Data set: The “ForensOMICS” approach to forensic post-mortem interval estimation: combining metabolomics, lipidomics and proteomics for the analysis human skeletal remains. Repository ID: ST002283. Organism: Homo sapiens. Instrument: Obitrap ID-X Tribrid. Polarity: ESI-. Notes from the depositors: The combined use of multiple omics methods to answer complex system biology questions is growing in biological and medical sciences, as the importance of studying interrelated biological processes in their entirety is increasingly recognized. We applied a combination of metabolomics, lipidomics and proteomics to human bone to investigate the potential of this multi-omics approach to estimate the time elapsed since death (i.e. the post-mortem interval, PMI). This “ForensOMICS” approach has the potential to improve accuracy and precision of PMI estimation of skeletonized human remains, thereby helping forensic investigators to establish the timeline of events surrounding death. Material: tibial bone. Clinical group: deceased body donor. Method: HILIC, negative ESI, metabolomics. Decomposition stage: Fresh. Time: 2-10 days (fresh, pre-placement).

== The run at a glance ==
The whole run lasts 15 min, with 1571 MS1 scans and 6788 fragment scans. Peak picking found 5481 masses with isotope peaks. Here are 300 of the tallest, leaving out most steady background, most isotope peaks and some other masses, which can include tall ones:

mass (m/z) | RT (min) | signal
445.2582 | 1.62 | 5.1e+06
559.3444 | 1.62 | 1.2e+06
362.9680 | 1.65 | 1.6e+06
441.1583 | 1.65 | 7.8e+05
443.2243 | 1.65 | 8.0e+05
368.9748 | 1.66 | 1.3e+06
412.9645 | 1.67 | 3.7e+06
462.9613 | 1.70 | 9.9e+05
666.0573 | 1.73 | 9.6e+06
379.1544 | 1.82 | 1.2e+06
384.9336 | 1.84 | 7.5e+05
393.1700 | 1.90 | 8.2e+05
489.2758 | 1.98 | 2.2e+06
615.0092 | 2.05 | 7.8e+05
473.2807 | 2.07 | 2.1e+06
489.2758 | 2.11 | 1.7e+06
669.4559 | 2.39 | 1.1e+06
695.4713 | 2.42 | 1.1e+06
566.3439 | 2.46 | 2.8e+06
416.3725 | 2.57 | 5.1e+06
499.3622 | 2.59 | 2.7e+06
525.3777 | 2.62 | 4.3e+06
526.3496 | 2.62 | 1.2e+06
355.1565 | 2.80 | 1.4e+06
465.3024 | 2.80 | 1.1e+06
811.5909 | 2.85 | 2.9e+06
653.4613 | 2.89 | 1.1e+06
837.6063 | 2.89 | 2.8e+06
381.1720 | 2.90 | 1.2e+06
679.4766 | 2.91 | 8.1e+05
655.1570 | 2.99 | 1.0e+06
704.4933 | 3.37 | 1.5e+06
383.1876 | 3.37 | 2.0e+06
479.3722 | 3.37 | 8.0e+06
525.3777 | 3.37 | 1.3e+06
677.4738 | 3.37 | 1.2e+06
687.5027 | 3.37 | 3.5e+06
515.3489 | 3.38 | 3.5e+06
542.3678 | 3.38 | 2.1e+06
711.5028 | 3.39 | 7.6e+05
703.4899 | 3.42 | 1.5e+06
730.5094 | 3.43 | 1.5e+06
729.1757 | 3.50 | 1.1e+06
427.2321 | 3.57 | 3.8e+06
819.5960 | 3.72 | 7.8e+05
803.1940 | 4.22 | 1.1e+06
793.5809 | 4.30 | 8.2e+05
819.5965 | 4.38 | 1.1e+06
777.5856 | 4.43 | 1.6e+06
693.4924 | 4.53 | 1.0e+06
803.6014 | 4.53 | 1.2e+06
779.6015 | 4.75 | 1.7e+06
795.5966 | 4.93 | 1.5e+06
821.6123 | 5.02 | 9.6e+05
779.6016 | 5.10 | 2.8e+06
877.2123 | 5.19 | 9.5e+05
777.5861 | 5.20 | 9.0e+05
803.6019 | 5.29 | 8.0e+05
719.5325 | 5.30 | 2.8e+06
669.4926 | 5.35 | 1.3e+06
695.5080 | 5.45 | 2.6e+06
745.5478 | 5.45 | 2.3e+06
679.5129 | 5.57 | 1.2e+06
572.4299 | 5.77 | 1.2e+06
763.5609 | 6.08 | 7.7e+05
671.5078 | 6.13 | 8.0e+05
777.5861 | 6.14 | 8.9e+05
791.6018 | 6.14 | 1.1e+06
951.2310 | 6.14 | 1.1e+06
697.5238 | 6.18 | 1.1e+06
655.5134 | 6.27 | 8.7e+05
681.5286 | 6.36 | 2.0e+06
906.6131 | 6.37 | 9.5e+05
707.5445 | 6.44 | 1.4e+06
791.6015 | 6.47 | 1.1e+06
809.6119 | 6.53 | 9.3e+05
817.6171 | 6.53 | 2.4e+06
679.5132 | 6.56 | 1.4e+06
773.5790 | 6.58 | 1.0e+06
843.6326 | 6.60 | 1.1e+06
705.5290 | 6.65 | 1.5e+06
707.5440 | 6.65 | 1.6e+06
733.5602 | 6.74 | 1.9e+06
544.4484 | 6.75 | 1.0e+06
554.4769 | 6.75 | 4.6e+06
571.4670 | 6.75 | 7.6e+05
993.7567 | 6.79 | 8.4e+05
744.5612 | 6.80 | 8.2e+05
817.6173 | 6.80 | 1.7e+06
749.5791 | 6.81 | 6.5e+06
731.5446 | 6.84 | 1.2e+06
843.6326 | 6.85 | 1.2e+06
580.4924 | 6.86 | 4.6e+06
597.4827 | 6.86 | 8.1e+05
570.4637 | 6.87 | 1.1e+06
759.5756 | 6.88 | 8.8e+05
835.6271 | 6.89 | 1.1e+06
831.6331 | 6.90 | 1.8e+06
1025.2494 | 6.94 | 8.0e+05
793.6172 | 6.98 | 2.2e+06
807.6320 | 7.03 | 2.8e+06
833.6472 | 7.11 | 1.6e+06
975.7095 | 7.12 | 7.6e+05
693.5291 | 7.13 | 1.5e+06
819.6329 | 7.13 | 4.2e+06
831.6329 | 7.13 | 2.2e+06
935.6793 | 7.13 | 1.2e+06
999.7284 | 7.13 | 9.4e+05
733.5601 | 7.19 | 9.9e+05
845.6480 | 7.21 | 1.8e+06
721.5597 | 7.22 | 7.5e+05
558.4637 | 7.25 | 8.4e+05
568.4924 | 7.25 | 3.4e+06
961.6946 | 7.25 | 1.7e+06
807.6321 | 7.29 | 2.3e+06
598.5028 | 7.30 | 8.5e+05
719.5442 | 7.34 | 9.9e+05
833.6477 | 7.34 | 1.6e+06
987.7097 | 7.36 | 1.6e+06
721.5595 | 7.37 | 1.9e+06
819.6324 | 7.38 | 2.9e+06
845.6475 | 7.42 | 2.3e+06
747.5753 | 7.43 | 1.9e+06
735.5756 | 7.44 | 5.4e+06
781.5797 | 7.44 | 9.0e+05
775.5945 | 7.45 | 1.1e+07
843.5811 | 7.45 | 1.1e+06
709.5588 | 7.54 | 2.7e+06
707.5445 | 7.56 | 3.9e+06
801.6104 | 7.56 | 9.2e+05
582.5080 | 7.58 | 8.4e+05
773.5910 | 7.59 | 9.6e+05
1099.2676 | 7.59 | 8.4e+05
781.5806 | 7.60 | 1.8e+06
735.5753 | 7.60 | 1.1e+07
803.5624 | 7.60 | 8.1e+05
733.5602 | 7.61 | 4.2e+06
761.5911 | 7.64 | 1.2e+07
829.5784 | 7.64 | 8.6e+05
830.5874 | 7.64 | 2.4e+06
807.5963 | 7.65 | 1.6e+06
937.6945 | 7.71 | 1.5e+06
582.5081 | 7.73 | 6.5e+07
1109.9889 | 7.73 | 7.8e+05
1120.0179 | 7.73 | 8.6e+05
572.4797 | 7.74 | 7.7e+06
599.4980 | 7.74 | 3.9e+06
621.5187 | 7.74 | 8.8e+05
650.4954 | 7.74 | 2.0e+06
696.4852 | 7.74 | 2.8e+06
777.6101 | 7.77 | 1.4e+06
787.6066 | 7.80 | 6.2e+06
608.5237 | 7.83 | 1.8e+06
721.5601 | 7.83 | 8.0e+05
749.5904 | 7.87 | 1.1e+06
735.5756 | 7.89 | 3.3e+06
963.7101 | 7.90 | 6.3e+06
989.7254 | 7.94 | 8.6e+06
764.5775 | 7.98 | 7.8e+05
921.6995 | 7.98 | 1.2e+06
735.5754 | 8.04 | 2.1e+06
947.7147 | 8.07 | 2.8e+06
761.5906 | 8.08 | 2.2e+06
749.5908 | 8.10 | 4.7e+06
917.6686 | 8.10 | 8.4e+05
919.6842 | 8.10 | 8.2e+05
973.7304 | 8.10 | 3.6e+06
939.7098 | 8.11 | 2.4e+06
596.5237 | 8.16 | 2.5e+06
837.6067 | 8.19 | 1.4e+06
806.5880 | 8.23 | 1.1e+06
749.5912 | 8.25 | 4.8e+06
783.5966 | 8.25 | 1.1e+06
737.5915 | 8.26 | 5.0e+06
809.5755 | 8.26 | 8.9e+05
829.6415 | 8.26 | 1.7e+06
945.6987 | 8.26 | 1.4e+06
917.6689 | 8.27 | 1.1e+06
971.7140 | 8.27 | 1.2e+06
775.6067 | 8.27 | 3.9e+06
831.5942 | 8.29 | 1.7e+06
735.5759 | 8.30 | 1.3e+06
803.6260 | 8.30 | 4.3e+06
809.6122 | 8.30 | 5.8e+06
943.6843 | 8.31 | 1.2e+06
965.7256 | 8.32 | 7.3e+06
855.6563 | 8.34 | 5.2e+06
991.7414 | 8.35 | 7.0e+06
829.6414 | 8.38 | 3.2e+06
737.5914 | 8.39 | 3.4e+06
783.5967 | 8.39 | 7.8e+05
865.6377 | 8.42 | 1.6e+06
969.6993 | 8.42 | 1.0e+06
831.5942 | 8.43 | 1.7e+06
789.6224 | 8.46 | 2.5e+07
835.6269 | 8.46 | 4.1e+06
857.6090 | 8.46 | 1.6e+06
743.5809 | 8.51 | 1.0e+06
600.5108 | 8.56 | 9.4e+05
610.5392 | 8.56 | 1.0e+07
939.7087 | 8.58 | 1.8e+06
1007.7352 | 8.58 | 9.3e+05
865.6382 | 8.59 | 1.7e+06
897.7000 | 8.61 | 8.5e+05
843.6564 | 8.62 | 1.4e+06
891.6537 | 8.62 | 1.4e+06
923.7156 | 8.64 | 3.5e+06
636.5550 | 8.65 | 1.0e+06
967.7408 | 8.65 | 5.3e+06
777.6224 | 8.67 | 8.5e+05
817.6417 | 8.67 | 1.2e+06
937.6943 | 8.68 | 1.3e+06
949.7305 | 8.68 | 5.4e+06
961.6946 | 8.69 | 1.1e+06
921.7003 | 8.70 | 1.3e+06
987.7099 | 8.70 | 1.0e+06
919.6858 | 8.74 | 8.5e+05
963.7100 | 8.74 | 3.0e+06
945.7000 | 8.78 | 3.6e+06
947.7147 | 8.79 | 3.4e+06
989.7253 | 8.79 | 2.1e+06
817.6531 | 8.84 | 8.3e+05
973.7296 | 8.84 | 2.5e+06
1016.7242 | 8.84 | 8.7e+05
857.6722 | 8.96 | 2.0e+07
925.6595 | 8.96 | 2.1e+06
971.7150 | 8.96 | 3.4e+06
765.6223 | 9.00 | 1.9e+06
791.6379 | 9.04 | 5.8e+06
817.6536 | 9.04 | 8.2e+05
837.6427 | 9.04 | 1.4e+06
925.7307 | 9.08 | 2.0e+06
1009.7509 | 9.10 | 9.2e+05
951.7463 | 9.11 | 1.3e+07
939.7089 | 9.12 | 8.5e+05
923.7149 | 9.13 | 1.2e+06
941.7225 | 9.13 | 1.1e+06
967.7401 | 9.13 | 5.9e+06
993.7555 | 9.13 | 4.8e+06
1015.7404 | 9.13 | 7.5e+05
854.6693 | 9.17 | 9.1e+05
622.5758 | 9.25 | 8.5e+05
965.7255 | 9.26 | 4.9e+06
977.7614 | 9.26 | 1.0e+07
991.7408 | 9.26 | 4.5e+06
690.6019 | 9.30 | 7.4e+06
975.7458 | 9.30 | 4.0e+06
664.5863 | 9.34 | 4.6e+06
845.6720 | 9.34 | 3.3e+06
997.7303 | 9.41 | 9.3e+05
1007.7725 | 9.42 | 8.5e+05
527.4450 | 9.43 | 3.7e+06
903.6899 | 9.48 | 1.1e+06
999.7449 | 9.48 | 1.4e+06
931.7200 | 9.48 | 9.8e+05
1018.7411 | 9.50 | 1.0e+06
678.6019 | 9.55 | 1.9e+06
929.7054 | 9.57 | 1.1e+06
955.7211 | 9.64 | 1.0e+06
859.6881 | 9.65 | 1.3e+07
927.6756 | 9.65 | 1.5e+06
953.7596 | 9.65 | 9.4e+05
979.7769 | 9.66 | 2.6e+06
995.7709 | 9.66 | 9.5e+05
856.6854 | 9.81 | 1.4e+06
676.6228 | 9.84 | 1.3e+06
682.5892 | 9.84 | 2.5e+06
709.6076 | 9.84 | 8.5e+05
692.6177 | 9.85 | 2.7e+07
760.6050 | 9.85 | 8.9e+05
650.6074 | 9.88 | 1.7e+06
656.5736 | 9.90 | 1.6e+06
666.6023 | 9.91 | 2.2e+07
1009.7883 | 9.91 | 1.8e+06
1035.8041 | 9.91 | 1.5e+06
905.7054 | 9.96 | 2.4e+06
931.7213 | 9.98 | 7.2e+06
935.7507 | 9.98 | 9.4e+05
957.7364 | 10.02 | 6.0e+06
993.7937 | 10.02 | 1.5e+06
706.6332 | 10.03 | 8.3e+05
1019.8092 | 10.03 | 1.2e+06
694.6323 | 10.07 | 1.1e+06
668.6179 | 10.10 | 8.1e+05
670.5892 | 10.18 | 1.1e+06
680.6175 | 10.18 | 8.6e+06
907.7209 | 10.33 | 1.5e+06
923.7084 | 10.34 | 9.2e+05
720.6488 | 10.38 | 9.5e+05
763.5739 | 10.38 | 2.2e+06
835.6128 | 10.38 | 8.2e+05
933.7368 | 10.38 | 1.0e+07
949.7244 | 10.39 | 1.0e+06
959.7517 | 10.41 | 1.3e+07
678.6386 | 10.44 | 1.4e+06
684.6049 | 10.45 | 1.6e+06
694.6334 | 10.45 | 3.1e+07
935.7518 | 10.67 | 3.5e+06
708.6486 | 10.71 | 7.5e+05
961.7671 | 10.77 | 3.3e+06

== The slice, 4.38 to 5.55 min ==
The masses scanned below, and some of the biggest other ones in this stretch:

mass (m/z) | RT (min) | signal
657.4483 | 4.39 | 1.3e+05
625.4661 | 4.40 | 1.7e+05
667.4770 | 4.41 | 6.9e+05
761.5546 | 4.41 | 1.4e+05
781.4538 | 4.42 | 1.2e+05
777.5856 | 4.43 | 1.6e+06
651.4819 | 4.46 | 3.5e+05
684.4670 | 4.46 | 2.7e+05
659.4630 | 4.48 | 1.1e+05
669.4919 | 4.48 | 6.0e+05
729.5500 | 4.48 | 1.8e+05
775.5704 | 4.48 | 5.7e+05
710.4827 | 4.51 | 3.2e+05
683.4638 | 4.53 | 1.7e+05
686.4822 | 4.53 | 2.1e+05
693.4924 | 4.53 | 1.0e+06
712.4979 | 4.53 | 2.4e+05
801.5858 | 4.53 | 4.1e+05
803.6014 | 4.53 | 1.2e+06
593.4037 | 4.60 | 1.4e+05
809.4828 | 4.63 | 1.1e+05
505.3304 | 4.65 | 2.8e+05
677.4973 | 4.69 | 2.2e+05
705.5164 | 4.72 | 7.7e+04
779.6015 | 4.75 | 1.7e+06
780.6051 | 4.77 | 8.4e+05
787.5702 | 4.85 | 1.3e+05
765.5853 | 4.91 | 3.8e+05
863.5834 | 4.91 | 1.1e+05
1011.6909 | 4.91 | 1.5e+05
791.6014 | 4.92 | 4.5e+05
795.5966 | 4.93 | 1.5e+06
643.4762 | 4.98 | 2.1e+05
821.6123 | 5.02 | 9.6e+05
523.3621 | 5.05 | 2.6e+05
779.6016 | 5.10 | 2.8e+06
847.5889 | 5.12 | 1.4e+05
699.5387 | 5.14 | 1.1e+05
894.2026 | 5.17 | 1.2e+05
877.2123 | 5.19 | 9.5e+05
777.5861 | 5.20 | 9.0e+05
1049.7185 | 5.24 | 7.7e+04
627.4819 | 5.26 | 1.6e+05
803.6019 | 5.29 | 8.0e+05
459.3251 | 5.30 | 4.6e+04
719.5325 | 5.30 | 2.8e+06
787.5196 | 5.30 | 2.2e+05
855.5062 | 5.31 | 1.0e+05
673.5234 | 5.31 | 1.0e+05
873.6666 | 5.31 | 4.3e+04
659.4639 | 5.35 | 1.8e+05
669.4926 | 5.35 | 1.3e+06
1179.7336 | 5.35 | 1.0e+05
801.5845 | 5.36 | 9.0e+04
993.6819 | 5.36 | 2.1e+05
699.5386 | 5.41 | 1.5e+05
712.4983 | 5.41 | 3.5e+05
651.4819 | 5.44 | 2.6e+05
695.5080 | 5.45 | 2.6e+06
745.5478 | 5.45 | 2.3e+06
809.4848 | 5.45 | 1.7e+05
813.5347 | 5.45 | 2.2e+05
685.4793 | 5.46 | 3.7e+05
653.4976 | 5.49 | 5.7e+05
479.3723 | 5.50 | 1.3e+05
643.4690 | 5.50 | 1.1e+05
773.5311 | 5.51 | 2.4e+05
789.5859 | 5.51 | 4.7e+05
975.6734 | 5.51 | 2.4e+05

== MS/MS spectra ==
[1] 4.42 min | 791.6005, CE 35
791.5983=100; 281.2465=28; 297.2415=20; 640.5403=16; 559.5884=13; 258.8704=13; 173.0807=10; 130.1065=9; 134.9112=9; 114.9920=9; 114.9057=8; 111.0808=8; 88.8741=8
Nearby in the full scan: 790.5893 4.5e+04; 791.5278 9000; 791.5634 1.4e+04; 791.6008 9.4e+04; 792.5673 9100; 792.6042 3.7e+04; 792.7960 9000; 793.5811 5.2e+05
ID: Tentative composition C47H83O9-. A better scan would help confirm this.
Peak formulas, by exact mass:
- 111.0808 = C7H11O-
- 173.0807 = C8H13O4-
- 281.2465 = C18H33O2-
- 297.2415 = C18H33O3-
- 791.5983 = precursor

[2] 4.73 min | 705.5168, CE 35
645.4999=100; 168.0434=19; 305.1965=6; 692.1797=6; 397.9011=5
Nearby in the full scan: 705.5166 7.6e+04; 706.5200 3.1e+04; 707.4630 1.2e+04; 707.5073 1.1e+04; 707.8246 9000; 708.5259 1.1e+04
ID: Level 3: SM 31:1;O2 | C36H73N2O6P | [M+HCOO]-. Only the total of carbons and double bonds is known.

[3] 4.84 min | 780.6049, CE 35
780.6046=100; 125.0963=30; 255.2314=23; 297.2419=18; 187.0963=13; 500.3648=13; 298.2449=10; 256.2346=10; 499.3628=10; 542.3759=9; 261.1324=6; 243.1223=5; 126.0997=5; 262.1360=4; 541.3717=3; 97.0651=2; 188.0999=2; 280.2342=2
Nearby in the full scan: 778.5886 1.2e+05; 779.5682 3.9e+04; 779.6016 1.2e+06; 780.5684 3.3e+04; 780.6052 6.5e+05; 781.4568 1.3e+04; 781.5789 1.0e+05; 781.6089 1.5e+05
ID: Likely formula C46H84O9 ([M-H]-, ion C46H83O9-). What was isolated is the M+1 isotope of that ion.

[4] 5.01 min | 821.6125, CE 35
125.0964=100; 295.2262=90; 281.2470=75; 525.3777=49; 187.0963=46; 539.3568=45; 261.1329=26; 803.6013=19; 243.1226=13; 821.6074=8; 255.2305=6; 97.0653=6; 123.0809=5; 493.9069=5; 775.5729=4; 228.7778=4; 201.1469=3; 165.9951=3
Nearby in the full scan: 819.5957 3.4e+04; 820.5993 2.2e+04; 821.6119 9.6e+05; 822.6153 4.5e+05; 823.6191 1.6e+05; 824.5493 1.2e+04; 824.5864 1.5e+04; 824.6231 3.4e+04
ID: The ion is C48H85O10-.
Peak formulas, by exact mass:
- 97.0653 = C6H9O-
- 123.0809 = C8H11O-
- 125.0964 = C8H13O-
- 187.0963 = C9H15O4-
- 243.1226 = C12H19O5-
- 255.2305 = C16H31O2-
- 261.1329 = C12H21O6-
- 281.2470 = C18H33O2-
- 295.2262 = C18H31O3-
- 525.3777 = C30H53O7-
- 539.3568 = C30H51O8-
- 775.5729 = C46H79O9-
- 803.6013 = C48H83O9-
- 821.6074 = precursor

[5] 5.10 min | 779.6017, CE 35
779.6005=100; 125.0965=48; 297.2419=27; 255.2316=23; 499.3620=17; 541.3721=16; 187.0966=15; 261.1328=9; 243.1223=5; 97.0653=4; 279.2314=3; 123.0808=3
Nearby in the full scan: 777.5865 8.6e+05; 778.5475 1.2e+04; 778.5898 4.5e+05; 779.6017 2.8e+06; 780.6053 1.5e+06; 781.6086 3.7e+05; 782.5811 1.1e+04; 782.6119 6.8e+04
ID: Likely formula C46H84O9 ([M-H]-, ion C46H83O9-).
Peak formulas, by exact mass:
- 97.0653 = C6H9O-
- 123.0808 = C8H11O-
- 125.0965 = C8H13O-
- 187.0966 = C9H15O4-
- 243.1223 = C12H19O5-
- 255.2316 = C16H31O2-
- 261.1328 = C12H21O6-
- 279.2314 = C18H31O2-
- 297.2419 = C18H33O3-
- 499.3620 = C28H51O7-
- 541.3721 = C30H53O8-
- 779.6005 = precursor

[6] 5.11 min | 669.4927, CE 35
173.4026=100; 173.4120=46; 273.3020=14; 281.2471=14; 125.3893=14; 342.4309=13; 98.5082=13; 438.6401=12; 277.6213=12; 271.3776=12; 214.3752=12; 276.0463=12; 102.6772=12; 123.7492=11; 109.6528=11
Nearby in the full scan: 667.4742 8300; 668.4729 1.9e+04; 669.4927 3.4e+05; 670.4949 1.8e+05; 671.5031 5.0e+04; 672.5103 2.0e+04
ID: Tentative composition C38H69O9-. Another ion of the same compound would help confirm this. Much of the strong signal is not assigned to this ion.

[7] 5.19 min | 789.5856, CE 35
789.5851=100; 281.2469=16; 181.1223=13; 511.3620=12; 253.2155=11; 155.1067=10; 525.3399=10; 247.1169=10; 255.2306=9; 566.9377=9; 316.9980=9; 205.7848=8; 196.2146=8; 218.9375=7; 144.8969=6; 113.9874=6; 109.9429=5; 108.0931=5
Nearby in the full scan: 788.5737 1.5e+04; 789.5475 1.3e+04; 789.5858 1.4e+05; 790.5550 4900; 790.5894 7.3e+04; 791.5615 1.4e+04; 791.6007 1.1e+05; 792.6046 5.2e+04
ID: Tentative composition C47H81O9-.
Peak formulas, by exact mass:
- 155.1067 = C9H15O2-
- 181.1223 = C11H17O2-
- 247.1169 = C11H19O6-
- 253.2155 = C16H29O2-
- 255.2306 = C16H31O2-
- 281.2469 = C18H33O2-
- 511.3620 = C29H51O7-
- 525.3399 = C29H49O8-
- 789.5851 = precursor

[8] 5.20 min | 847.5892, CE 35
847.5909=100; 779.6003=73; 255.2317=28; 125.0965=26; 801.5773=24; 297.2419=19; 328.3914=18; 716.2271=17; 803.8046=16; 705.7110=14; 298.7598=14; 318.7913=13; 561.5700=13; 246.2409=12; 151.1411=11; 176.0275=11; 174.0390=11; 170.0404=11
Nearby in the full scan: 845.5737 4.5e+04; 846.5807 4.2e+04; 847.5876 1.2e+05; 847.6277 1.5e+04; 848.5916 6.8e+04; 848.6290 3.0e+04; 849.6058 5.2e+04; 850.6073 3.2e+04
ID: The ion is C47H84NaO11-. Another ion of the same compound would help confirm this.
Peak formulas, by exact mass:
- 125.0965 = C8H13O-
- 255.2317 = C16H31O2-
- 801.5773 = C46H82NaO9-
- 847.5909 = precursor

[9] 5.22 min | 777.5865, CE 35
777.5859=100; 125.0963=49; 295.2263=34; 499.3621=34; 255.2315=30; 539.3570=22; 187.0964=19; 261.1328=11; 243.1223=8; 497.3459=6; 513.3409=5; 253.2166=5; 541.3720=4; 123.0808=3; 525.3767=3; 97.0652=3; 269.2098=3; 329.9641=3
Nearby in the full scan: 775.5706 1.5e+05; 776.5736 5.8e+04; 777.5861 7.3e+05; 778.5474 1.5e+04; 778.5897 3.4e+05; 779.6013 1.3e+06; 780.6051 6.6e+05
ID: Tentative composition C46H81O9-.
Peak formulas, by exact mass:
- 97.0652 = C6H9O-
- 123.0808 = C8H11O-
- 125.0963 = C8H13O-
- 187.0964 = C9H15O4-
- 243.1223 = C12H19O5-
- 253.2166 = C16H29O2-
- 255.2315 = C16H31O2-
- 261.1328 = C12H21O6-
- 269.2098 = C16H29O3-
- 295.2263 = C18H31O3-
- 497.3459 = C28H49O7-
- 499.3621 = C28H51O7-
- 513.3409 = C28H49O8-
- 525.3767 = C30H53O7-
- 539.3570 = C30H51O8-
- 541.3720 = C30H53O8-
- 777.5859 = precursor

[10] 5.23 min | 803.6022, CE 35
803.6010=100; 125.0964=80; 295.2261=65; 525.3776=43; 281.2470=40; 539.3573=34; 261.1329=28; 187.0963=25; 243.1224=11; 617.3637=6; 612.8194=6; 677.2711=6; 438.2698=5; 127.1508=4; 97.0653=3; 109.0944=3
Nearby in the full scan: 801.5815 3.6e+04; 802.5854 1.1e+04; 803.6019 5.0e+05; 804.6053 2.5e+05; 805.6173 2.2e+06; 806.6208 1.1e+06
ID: Tentative composition C48H83O9-.
Peak formulas, by exact mass:
- 97.0653 = C6H9O-
- 125.0964 = C8H13O-
- 187.0963 = C9H15O4-
- 243.1224 = C12H19O5-
- 261.1329 = C12H21O6-
- 281.2470 = C18H33O2-
- 295.2261 = C18H31O3-
- 525.3776 = C30H53O7-
- 539.3573 = C30H51O8-
- 803.6010 = precursor

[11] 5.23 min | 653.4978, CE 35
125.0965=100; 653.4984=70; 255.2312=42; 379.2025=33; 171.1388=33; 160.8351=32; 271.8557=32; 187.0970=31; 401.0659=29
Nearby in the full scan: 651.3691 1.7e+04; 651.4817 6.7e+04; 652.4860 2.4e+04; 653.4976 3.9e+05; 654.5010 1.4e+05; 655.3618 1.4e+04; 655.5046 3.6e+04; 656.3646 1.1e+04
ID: Tentative composition C38H69O8-. A better scan would help confirm this.
Peak formulas, by exact mass:
- 125.0965 = C8H13O-
- 171.1388 = C10H19O2-
- 187.0970 = C9H15O4-
- 255.2312 = C16H31O2-
- 653.4984 = precursor

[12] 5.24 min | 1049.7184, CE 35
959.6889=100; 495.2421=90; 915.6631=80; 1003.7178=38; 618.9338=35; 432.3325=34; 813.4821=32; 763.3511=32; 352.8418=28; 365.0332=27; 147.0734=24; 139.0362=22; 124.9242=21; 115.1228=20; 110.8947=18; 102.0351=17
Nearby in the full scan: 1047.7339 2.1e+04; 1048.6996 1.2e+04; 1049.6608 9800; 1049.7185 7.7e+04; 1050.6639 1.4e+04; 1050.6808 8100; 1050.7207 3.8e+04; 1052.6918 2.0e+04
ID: Precursor loses CH2O2 to 1003.7178. Formula: undetermined. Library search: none.

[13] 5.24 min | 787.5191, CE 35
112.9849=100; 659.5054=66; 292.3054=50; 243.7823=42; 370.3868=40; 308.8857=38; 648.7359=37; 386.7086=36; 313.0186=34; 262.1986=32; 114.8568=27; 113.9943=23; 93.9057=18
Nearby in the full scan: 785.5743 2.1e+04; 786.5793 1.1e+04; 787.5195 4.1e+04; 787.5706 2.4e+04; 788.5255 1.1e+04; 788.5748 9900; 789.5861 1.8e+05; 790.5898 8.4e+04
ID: Tentative composition C39H77N2NaO10P-. Another ion of the same compound would help confirm this. Much of the strong signal is not assigned to this ion.

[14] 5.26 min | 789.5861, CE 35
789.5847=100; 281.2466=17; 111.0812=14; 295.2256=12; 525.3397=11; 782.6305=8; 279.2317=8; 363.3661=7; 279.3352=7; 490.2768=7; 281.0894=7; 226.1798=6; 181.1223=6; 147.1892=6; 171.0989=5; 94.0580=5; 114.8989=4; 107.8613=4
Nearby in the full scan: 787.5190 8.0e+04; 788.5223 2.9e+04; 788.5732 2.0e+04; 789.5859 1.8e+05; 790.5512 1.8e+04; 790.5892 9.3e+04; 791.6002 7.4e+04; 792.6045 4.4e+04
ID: Tentative composition C47H81O9-.
Peak formulas, by exact mass:
- 111.0812 = C7H11O-
- 181.1223 = C11H17O2-
- 279.2317 = C18H31O2-
- 281.0894 = C10H17O9-
- 281.2466 = C18H33O2-
- 295.2256 = C18H31O3-
- 525.3397 = C29H49O8-
- 789.5847 = precursor

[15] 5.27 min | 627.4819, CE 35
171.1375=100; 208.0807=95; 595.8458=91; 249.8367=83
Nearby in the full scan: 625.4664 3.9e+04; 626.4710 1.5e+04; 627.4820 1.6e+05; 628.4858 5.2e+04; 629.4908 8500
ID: Tentative composition C36H67O8-.

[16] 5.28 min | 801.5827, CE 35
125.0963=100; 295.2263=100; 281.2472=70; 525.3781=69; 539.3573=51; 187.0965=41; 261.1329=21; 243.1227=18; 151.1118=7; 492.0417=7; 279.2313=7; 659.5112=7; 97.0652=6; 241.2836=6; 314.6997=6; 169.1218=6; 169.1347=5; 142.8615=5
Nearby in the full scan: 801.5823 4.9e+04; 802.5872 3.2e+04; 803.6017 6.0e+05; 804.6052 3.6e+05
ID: Likely formula C46H84O9 ([M+Na-2H]-, ion C46H82NaO9-). Another ion of the same compound would help confirm this.
Peak formulas, by exact mass:
- 97.0652 = C6H9O-
- 125.0963 = C8H13O-
- 151.1118 = C10H15O-
- 187.0965 = C9H15O4-

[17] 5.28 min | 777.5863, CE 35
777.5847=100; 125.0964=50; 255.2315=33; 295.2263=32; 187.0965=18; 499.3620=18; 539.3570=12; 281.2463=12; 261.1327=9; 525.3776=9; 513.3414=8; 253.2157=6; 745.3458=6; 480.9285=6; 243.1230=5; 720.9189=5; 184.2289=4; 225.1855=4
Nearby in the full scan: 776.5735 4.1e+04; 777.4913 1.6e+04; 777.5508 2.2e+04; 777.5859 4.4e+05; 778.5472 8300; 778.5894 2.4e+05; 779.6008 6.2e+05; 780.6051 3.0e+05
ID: Tentative composition C46H81O9-.
Peak formulas, by exact mass:
- 125.0964 = C8H13O-
- 187.0965 = C9H15O4-
- 225.1855 = C14H25O2-
- 243.1230 = C12H19O5-
- 253.2157 = C16H29O2-
- 255.2315 = C16H31O2-
- 261.1327 = C12H21O6-
- 281.2463 = C18H33O2-
- 295.2263 = C18H31O3-
- 499.3620 = C28H51O7-
- 513.3414 = C28H49O8-
- 525.3776 = C30H53O7-
- 539.3570 = C30H51O8-
- 777.5847 = precursor

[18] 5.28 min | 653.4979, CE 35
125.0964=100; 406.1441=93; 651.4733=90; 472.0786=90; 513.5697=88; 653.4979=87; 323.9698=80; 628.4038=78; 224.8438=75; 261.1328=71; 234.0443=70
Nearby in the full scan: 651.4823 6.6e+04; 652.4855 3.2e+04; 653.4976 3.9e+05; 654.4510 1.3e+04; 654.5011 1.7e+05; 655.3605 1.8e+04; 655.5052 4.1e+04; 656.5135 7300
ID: Tentative composition C38H69O8-. A better scan would help confirm this. Much of the strong signal is not assigned to this ion.

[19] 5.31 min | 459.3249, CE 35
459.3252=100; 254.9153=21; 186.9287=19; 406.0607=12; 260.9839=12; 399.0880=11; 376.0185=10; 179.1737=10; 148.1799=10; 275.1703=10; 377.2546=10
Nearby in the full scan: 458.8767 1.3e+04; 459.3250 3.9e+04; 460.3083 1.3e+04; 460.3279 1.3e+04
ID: Tentative composition C32H43O2-. Another ion of the same compound would help confirm this. Much of the strong signal is not assigned to this ion.

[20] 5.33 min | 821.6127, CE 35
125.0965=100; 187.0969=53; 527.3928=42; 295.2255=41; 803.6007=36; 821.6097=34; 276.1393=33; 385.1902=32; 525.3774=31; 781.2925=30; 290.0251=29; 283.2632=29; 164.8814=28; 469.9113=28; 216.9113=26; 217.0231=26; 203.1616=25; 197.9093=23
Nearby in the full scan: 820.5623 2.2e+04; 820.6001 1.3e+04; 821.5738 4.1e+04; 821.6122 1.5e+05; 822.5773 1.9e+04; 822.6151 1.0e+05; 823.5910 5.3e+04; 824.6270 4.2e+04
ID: Tentative composition C48H85O10-.
Peak formulas, by exact mass:
- 125.0965 = C8H13O-
- 187.0969 = C9H15O4-
- 283.2632 = C18H35O2-
- 295.2255 = C18H31O3-
- 525.3774 = C30H53O7-
- 527.3928 = C30H55O7-
- 803.6007 = C48H83O9-
- 821.6097 = precursor

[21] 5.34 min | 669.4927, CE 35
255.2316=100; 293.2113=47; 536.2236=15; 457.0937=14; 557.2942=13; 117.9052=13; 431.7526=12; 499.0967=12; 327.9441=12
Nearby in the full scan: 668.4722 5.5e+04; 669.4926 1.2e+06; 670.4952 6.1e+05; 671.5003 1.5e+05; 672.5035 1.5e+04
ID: Ranked ion formulas (unconfirmed): C38H69O9-, score 0.13. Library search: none.

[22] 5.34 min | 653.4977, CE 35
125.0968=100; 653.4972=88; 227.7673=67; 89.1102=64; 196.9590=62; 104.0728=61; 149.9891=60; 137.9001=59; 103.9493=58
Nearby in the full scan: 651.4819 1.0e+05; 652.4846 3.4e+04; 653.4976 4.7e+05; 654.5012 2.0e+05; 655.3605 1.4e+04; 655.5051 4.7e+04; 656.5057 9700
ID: Tentative composition C38H69O8-. A better scan would help confirm this. Much of the strong signal is not assigned to this ion.

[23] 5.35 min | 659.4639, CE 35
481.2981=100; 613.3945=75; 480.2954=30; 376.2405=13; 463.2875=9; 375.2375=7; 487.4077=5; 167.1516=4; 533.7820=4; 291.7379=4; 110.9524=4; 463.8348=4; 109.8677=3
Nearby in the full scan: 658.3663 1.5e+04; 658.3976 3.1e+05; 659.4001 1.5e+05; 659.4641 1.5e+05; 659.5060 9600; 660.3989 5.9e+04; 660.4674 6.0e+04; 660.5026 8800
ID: Tentative composition C36H68O8P-. Another ion of the same compound would help confirm this. The spectrum may be mixed.

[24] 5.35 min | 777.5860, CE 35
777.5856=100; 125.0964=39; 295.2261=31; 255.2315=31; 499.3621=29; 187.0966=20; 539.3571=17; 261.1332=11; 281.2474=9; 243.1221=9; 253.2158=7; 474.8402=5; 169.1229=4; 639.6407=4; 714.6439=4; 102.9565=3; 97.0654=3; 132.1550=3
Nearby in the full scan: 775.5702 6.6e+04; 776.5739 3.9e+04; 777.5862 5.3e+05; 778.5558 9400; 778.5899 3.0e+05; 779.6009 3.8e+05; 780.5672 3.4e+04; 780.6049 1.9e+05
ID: Tentative composition C46H81O9-.
Peak formulas, by exact mass:
- 97.0654 = C6H9O-
- 125.0964 = C8H13O-
- 169.1229 = C10H17O2-
- 187.0966 = C9H15O4-
- 243.1221 = C12H19O5-
- 253.2158 = C16H29O2-
- 255.2315 = C16H31O2-
- 261.1332 = C12H21O6-
- 281.2474 = C18H33O2-
- 295.2261 = C18H31O3-
- 499.3621 = C28H51O7-
- 539.3571 = C30H51O8-
- 777.5856 = precursor

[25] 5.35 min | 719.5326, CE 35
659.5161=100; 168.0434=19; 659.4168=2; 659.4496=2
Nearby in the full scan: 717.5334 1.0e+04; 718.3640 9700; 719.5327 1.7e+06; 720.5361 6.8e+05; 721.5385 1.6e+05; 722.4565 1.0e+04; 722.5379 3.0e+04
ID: Tentative composition C38H76N2O8P-.

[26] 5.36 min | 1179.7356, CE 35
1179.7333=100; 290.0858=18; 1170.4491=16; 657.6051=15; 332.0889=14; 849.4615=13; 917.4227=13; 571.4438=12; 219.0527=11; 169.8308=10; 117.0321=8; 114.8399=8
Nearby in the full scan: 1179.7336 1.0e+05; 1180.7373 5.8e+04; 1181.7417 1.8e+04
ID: Tentative composition C59H107N2O21-.

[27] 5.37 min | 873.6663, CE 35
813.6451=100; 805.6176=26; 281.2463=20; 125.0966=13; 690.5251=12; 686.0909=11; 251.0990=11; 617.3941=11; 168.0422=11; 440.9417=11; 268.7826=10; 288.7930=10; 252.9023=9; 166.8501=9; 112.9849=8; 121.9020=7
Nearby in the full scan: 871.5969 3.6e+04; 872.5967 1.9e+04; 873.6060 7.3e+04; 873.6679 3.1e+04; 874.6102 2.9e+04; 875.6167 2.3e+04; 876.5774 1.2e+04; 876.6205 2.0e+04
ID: Likely the lipid SM 42:2;O3 (C47H93N2O7P, [M+HCOO]-). A better scan would help confirm this. The spectrum may be mixed.
Peak formulas, by exact mass:
- 125.0966 = C8H13O-
- 168.0422 = C4H11NO4P-
- 281.2463 = C18H33O2-
- 617.3941 = C31H58N2O8P-
- 805.6176 = C47H86N2O6P-
- 813.6451 = C46H90N2O7P-

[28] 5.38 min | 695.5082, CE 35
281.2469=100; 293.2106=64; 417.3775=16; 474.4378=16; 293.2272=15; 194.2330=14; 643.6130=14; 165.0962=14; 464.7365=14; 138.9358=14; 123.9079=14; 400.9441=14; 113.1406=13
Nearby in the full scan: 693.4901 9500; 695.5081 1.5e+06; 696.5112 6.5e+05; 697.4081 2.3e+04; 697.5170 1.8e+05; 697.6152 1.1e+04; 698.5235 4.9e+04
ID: Ranked ion formulas (unconfirmed): C37H77O7P2-, score 0.25. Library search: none.

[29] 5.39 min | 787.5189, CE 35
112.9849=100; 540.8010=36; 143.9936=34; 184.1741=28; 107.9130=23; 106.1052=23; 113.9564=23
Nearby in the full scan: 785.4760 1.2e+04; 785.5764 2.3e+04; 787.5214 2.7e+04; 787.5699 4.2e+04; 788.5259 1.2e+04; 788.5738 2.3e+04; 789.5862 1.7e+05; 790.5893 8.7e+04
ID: Tentative composition C39H77N2NaO10P-. Another ion of the same compound would help confirm this. The spectrum may be mixed.
Peak formulas, by exact mass:
- 112.9849 = C2H2NaO4-
- 143.9936 = C4H2NO5-

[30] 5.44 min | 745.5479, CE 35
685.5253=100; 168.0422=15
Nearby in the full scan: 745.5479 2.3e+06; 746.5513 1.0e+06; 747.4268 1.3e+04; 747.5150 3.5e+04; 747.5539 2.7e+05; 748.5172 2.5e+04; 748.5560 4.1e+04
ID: Lipid SM 34:2;O2 (C39H77N2O6P, [M+HCOO]-); chains and positions are not fixed.
Peak formulas, by exact mass:
- 168.0422 = C4H11NO4P-
- 685.5253 = C38H74N2O6P-

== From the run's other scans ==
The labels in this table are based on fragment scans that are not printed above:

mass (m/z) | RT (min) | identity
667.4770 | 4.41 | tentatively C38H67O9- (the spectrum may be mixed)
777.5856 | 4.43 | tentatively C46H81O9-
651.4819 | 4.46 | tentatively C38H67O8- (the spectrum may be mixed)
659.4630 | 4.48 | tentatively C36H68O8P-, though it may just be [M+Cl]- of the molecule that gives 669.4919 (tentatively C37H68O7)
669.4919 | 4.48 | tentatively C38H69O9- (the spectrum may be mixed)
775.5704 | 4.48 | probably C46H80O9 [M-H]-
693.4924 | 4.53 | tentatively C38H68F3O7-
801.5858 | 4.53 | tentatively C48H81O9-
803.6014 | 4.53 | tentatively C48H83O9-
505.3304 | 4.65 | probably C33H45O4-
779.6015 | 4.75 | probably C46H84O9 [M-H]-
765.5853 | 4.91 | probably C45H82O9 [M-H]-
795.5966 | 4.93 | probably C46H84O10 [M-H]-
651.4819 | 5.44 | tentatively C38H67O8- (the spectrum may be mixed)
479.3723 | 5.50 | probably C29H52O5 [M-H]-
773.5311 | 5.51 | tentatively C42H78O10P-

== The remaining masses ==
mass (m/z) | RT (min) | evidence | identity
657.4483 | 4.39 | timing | probably [M+Cl]- of the molecule that gives 667.4770 (tentatively C37H66O7)
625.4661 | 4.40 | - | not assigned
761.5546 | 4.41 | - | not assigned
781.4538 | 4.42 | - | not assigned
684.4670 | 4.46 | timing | probably [M+NO3]- of the molecule that gives 667.4770 (tentatively C37H66O7)
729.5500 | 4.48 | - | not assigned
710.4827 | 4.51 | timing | probably [M+NO3]- of the molecule that gives 693.4924 (tentatively C37H67F3O5)
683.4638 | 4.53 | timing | probably [M+Cl]- of the molecule that gives 693.4924 (tentatively C37H67F3O5)
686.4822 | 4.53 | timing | probably [M+NO3]- of the molecule that gives 669.4919 (tentatively C37H68O7)
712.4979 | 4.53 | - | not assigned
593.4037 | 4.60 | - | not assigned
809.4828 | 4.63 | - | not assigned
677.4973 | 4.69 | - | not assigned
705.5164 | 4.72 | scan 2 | SM 31:1;O2, C36H73N2O6P [M+HCOO]-
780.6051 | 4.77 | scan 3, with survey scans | probably an isotope peak of 779.6015
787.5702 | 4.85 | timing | probably [M+Na-2H]- of the molecule that gives 765.5853 (C45H82O9)
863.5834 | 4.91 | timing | probably [M-H+HCOONa]- of the molecule that gives 795.5966 (C46H84O10)
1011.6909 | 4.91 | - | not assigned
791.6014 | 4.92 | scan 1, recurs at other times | tentatively C47H83O9- (perhaps background, or a peak's tail)
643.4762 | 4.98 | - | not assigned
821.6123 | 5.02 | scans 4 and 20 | C48H85O10-
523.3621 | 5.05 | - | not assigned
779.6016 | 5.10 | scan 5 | probably C46H84O9 [M-H]-
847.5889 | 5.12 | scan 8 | probably C47H84NaO11-
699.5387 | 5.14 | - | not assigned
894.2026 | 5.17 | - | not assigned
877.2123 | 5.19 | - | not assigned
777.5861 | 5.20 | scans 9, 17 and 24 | tentatively C46H81O9-
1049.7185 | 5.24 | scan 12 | not assigned
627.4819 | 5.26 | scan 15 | tentatively C36H67O8-
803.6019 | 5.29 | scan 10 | tentatively C48H83O9-
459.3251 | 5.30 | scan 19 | tentatively C32H43O2- (the spectrum may be mixed)
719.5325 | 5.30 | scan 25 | tentatively C38H76N2O8P-
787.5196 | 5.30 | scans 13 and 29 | tentatively C39H77N2NaO10P- (the spectrum may be mixed)
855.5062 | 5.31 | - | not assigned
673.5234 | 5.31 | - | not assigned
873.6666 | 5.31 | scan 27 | likely SM 42:2;O3, C47H93N2O7P [M+HCOO]- (the spectrum may be mixed)
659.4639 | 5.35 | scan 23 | tentatively C36H68O8P- (the spectrum may be mixed)
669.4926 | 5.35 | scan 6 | tentatively C38H69O9- (the spectrum may be mixed)
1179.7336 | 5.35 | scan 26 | tentatively C59H107N2O21-
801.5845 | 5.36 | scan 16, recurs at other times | probably C46H84O9 [M+Na-2H]- (perhaps background, or a peak's tail)
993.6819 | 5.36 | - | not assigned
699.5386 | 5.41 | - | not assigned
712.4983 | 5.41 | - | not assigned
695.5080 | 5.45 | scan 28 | not assigned
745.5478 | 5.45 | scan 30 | SM 34:2;O2, C39H77N2O6P [M+HCOO]-
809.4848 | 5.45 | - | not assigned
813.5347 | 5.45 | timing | probably [M+HCOO+HCOONa]- of the molecule that gives 745.5478 (SM 34:2;O2)
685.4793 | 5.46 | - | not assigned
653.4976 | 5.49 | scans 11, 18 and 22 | tentatively C38H69O8-
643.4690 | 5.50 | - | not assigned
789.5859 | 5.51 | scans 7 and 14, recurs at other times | tentatively C47H81O9- (perhaps background, or a peak's tail)
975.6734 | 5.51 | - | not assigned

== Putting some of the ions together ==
- At 4.41 min, 3 masses probably come from one molecule, C37H66O7: 667.4770 [M+HCOO]-, 657.4483 [M+Cl]- and 684.4670 [M+NO3]-.
- At 4.48 min, 2 masses probably come from one molecule, C37H68O7: 669.4919 [M+HCOO]- and 686.4822 [M+NO3]-.
- At 4.53 min, 3 masses probably come from one molecule, C37H67F3O5: 693.4924 [M+HCOO]-, 683.4638 [M+Cl]- and 710.4827 [M+NO3]-.
- At 4.91 min, 2 masses probably come from one molecule, C45H82O9: 765.5853 [M-H]- and 787.5702 [M+Na-2H]-.
- At 4.93 min, 2 masses probably come from one molecule, C46H84O10: 795.5966 [M-H]- and 863.5834 [M-H+HCOONa]-.
- At 5.45 min, 2 masses probably come from one molecule, SM 34:2;O2 (C39H77N2O6P): 745.5478 [M+HCOO]- and 813.5347 [M+HCOO+HCOONa]-.